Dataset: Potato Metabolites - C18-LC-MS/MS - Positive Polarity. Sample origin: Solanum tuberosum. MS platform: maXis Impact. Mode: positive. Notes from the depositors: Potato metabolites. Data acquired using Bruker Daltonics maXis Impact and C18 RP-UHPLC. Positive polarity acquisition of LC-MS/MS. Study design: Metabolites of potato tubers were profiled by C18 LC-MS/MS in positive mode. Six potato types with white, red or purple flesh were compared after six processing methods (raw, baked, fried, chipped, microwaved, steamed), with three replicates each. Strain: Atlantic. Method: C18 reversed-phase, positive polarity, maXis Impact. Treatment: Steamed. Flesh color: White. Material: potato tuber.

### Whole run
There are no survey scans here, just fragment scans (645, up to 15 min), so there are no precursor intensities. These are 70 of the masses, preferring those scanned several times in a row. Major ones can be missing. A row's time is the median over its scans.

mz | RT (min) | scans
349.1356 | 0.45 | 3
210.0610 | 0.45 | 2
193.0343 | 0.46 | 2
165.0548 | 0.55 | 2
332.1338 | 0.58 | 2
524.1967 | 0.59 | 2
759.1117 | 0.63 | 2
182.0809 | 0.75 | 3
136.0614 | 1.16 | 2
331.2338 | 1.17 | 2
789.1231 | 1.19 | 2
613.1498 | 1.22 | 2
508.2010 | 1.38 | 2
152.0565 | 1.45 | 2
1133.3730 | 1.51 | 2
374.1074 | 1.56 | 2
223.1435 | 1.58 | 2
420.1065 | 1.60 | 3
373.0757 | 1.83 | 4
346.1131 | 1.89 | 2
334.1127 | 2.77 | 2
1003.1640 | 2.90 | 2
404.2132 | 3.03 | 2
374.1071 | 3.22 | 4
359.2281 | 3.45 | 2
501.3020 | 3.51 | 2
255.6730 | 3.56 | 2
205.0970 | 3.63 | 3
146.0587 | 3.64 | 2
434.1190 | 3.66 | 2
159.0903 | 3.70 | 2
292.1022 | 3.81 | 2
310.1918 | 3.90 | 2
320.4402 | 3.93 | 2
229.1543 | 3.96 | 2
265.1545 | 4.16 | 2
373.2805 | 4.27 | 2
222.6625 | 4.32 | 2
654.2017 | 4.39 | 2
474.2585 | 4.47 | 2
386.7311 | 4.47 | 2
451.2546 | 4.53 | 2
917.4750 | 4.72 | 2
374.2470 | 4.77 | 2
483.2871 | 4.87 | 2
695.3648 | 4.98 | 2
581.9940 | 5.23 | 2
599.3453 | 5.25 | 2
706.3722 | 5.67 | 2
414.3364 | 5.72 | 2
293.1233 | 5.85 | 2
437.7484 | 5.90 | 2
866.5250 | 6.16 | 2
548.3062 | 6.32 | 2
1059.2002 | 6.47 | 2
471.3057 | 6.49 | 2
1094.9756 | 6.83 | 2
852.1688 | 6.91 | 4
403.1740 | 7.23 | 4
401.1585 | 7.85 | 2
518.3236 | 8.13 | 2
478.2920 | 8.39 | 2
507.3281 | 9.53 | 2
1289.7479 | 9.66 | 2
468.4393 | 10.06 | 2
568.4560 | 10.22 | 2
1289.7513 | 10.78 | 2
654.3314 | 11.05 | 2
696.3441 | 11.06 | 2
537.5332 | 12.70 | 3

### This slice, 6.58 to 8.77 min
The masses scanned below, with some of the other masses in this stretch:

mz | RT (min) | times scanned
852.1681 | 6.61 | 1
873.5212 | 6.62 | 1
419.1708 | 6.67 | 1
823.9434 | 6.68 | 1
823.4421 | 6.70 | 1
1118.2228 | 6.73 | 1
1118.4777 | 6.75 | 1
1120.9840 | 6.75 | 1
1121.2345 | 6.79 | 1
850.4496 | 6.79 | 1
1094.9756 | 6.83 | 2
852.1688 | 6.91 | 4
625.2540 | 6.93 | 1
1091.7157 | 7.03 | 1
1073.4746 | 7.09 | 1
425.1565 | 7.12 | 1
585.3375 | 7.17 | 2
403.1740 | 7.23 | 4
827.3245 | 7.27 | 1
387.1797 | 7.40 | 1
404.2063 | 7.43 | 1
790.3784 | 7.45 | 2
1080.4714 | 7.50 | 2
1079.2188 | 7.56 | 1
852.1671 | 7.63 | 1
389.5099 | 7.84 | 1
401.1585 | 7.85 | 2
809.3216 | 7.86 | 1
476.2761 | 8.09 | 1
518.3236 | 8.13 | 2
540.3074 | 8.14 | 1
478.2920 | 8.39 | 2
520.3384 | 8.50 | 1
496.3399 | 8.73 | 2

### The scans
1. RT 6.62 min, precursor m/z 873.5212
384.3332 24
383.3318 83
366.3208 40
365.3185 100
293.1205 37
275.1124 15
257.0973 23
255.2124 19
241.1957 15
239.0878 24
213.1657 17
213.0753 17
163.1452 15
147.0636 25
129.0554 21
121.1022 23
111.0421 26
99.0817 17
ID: Best ion formula, uncertain: C45H77O16+. A better scan would help confirm this.

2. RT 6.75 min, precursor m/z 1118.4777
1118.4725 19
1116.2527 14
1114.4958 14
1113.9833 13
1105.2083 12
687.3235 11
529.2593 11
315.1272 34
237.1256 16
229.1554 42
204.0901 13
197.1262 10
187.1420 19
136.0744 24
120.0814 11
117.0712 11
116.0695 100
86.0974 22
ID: Low-mass fragments fit 116.0695 C5H10NO2+. Formula: undetermined. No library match.

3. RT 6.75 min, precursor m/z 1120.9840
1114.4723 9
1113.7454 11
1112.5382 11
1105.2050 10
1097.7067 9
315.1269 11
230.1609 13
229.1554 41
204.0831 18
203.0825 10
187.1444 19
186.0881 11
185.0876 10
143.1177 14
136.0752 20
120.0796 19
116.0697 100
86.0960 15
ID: Low-mass fragments fit 143.1177 C7H15N2O+, 136.0752 C8H10NO+, 116.0697 C5H10NO2+, 86.0960 C5H12N+. Formula: undetermined. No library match.

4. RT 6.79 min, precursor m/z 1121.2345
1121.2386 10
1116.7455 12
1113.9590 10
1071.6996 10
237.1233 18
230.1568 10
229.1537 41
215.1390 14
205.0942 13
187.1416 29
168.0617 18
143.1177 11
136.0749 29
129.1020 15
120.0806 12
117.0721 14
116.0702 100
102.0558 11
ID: Low-mass fragments fit 143.1177 C7H15N2O+, 116.0702 C5H10NO2+. Formula: undetermined. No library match.

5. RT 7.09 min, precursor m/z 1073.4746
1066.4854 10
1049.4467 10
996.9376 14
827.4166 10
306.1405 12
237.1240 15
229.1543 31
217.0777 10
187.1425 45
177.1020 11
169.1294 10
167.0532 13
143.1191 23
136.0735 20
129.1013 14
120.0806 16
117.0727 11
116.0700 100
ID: Low-mass fragments fit 116.0700 C5H10NO2+. Formula: undetermined. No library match.

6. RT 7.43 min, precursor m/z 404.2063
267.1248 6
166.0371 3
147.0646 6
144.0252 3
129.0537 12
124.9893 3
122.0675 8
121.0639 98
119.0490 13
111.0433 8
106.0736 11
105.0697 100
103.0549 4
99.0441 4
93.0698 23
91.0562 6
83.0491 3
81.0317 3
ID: C22H30NO6+; most likely C22H26O6 as [M+NH4]+. No structure assigned.
Peak assignments: m/z 147.0646 C6H11O4+; m/z 129.0537 C6H9O3+; m/z 121.0639 C8H9O+; m/z 119.0490 C8H7O+; m/z 111.0433 C6H7O2+; m/z 105.0697 C8H9+; m/z 93.0698 C7H9+
Possible structures for C22H26O6 [M+NH4]+ (probability): Cc1ccc(C2OC3COC(c4ccc(C)cc4)OC3C(C(O)CO)O2)cc1 0.47; Cc1ccc(C2OCC(C(O)C(O)C3COC(c4ccc(C)cc4)O3)O2)cc1 0.09; Cc1ccccc1C1OC2COC(c3ccccc3C)OC2C(C(O)CO)O1 0.04; Cc1ccc(C2OCC(C3OC(c4ccc(C)cc4)OC3C(O)CO)O2)cc1 0.03; other 0.37

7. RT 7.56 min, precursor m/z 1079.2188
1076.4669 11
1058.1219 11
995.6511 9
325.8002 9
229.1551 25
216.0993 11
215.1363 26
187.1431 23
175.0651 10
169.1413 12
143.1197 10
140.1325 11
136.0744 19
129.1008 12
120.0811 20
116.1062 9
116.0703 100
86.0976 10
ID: Low-mass fragments fit 116.0703 C5H10NO2+. Formula: undetermined. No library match.

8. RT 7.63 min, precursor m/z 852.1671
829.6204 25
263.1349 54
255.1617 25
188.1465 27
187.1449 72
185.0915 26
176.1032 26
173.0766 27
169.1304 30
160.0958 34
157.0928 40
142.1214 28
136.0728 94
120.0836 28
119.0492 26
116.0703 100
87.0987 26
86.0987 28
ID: Low-mass fragments fit 116.0703 C5H10NO2+. Formula: undetermined. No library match.

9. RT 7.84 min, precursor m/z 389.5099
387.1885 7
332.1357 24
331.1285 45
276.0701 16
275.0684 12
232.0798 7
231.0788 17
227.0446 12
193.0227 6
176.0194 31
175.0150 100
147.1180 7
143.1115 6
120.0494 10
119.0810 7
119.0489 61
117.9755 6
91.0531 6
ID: Low-mass fragments fit 119.0810 C4H11N2O2+, 91.0531 C7H7+. Formula: undetermined. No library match.

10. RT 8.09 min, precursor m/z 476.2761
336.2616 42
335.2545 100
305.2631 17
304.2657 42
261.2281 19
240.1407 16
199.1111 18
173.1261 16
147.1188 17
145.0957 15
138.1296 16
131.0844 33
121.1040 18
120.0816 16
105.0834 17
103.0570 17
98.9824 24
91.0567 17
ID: [M+H]+ of LPE 18:3, C23H42NO7P (rule-based lipid annotation).
Peak assignments: m/z 199.1111 C14H15O+; m/z 131.0844 C10H11+

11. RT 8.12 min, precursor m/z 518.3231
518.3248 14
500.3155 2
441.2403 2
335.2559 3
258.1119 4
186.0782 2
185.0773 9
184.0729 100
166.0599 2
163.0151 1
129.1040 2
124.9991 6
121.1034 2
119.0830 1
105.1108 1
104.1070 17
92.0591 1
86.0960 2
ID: lysophosphatidylcholine; LPC 18:3; C26H48NO7P; [M+H]+.
Peak assignments: m/z 518.3248 C26H49NO7P+ precursor; m/z 258.1119 C15H16NO3+; m/z 184.0729 C5H15NO4P+; m/z 124.9991 C2H6O4P+; m/z 104.1070 C5H14NO+

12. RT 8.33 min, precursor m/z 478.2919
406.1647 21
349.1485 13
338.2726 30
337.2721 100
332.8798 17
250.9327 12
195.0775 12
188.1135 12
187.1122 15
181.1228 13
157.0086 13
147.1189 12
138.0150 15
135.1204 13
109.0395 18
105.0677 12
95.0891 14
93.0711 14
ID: Lipid: LPE 18:2 (C23H44NO7P, [M+H]+).
Peak assignments: m/z 337.2721 C21H37O3+ loss of C2H8NO4P; m/z 195.0775 C7H16O4P+

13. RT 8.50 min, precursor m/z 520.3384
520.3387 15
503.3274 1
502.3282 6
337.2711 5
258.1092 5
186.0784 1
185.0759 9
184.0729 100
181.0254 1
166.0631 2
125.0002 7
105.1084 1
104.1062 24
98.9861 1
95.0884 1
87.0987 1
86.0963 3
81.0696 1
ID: Fragments are those of a lysophosphatidylcholine. Mass fits LPC 18:2, C26H50NO7P, as [M+H]+. Double-bond position and branching are not determined.
Peak assignments: m/z 520.3387 C26H51NO7P+ precursor; m/z 502.3282 C26H49NO6P+ loss of H2O; m/z 337.2711 C21H37O3+ loss of C5H14NO4P; m/z 258.1092 C8H21NO6P+; m/z 184.0729 C5H15NO4P+; m/z 125.0002 C2H6O4P+; m/z 104.1062 C5H14NO+

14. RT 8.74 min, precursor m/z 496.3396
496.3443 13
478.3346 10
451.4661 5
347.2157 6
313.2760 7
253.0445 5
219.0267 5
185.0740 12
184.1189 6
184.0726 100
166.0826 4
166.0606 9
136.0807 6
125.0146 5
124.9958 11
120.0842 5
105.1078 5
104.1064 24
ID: Lipid: LPC 16:0 (C24H50NO7P, [M+H]+).
Peak assignments: m/z 184.0726 C5H15NO4P+; m/z 104.1064 C5H14NO+

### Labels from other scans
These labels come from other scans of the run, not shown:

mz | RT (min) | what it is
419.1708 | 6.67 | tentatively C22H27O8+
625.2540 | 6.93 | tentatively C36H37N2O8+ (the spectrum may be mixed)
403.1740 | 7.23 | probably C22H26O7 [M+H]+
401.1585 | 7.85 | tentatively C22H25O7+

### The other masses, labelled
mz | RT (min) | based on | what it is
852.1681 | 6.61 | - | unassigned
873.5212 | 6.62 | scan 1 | tentatively C45H77O16+
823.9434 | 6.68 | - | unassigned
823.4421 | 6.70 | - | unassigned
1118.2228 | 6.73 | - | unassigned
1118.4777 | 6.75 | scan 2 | unassigned
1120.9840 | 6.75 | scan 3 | unassigned
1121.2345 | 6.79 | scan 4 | unassigned
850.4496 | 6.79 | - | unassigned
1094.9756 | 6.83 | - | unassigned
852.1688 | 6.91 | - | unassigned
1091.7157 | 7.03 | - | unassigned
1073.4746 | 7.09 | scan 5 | unassigned
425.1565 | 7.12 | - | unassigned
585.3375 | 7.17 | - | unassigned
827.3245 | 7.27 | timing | probably [2M+Na]+ of the molecule that gives 403.1740 (C22H26O7)
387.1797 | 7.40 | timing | probably [M+H]+ of the molecule that gives 404.2063 (C22H26O6)
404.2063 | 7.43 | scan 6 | probably C22H26O6 [M+NH4]+
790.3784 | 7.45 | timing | probably [2M+NH4]+ of the molecule that gives 404.2063 (C22H26O6)
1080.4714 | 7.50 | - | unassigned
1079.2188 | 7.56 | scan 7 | unassigned
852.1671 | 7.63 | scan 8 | unassigned
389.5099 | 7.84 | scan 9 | unassigned
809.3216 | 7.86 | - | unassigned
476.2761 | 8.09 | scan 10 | LPE 18:3, C23H42NO7P [M+H]+
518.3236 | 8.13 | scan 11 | LPC 18:3, C26H48NO7P [M+H]+
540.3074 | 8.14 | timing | probably [M+Na]+ of the molecule that gives 518.3236 (LPC 18:3)
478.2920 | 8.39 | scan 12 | LPE 18:2, C23H44NO7P [M+H]+
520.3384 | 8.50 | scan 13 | LPC 18:2, C26H50NO7P [M+H]+
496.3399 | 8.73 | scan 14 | LPC 16:0, C24H50NO7P [M+H]+

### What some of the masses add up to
- At 7.23 min, 2 masses probably come from one molecule, C22H26O7: 403.1740 [M+H]+ and 827.3245 [2M+Na]+.
- At 7.43 min, 3 masses probably come from one molecule, C22H26O6: 404.2063 [M+NH4]+, 387.1797 [M+H]+ and 790.3784 [2M+NH4]+.
- At 8.13 min, 2 masses probably come from one molecule, LPC 18:3 (C26H48NO7P): 518.3236 [M+H]+ and 540.3074 [M+Na]+.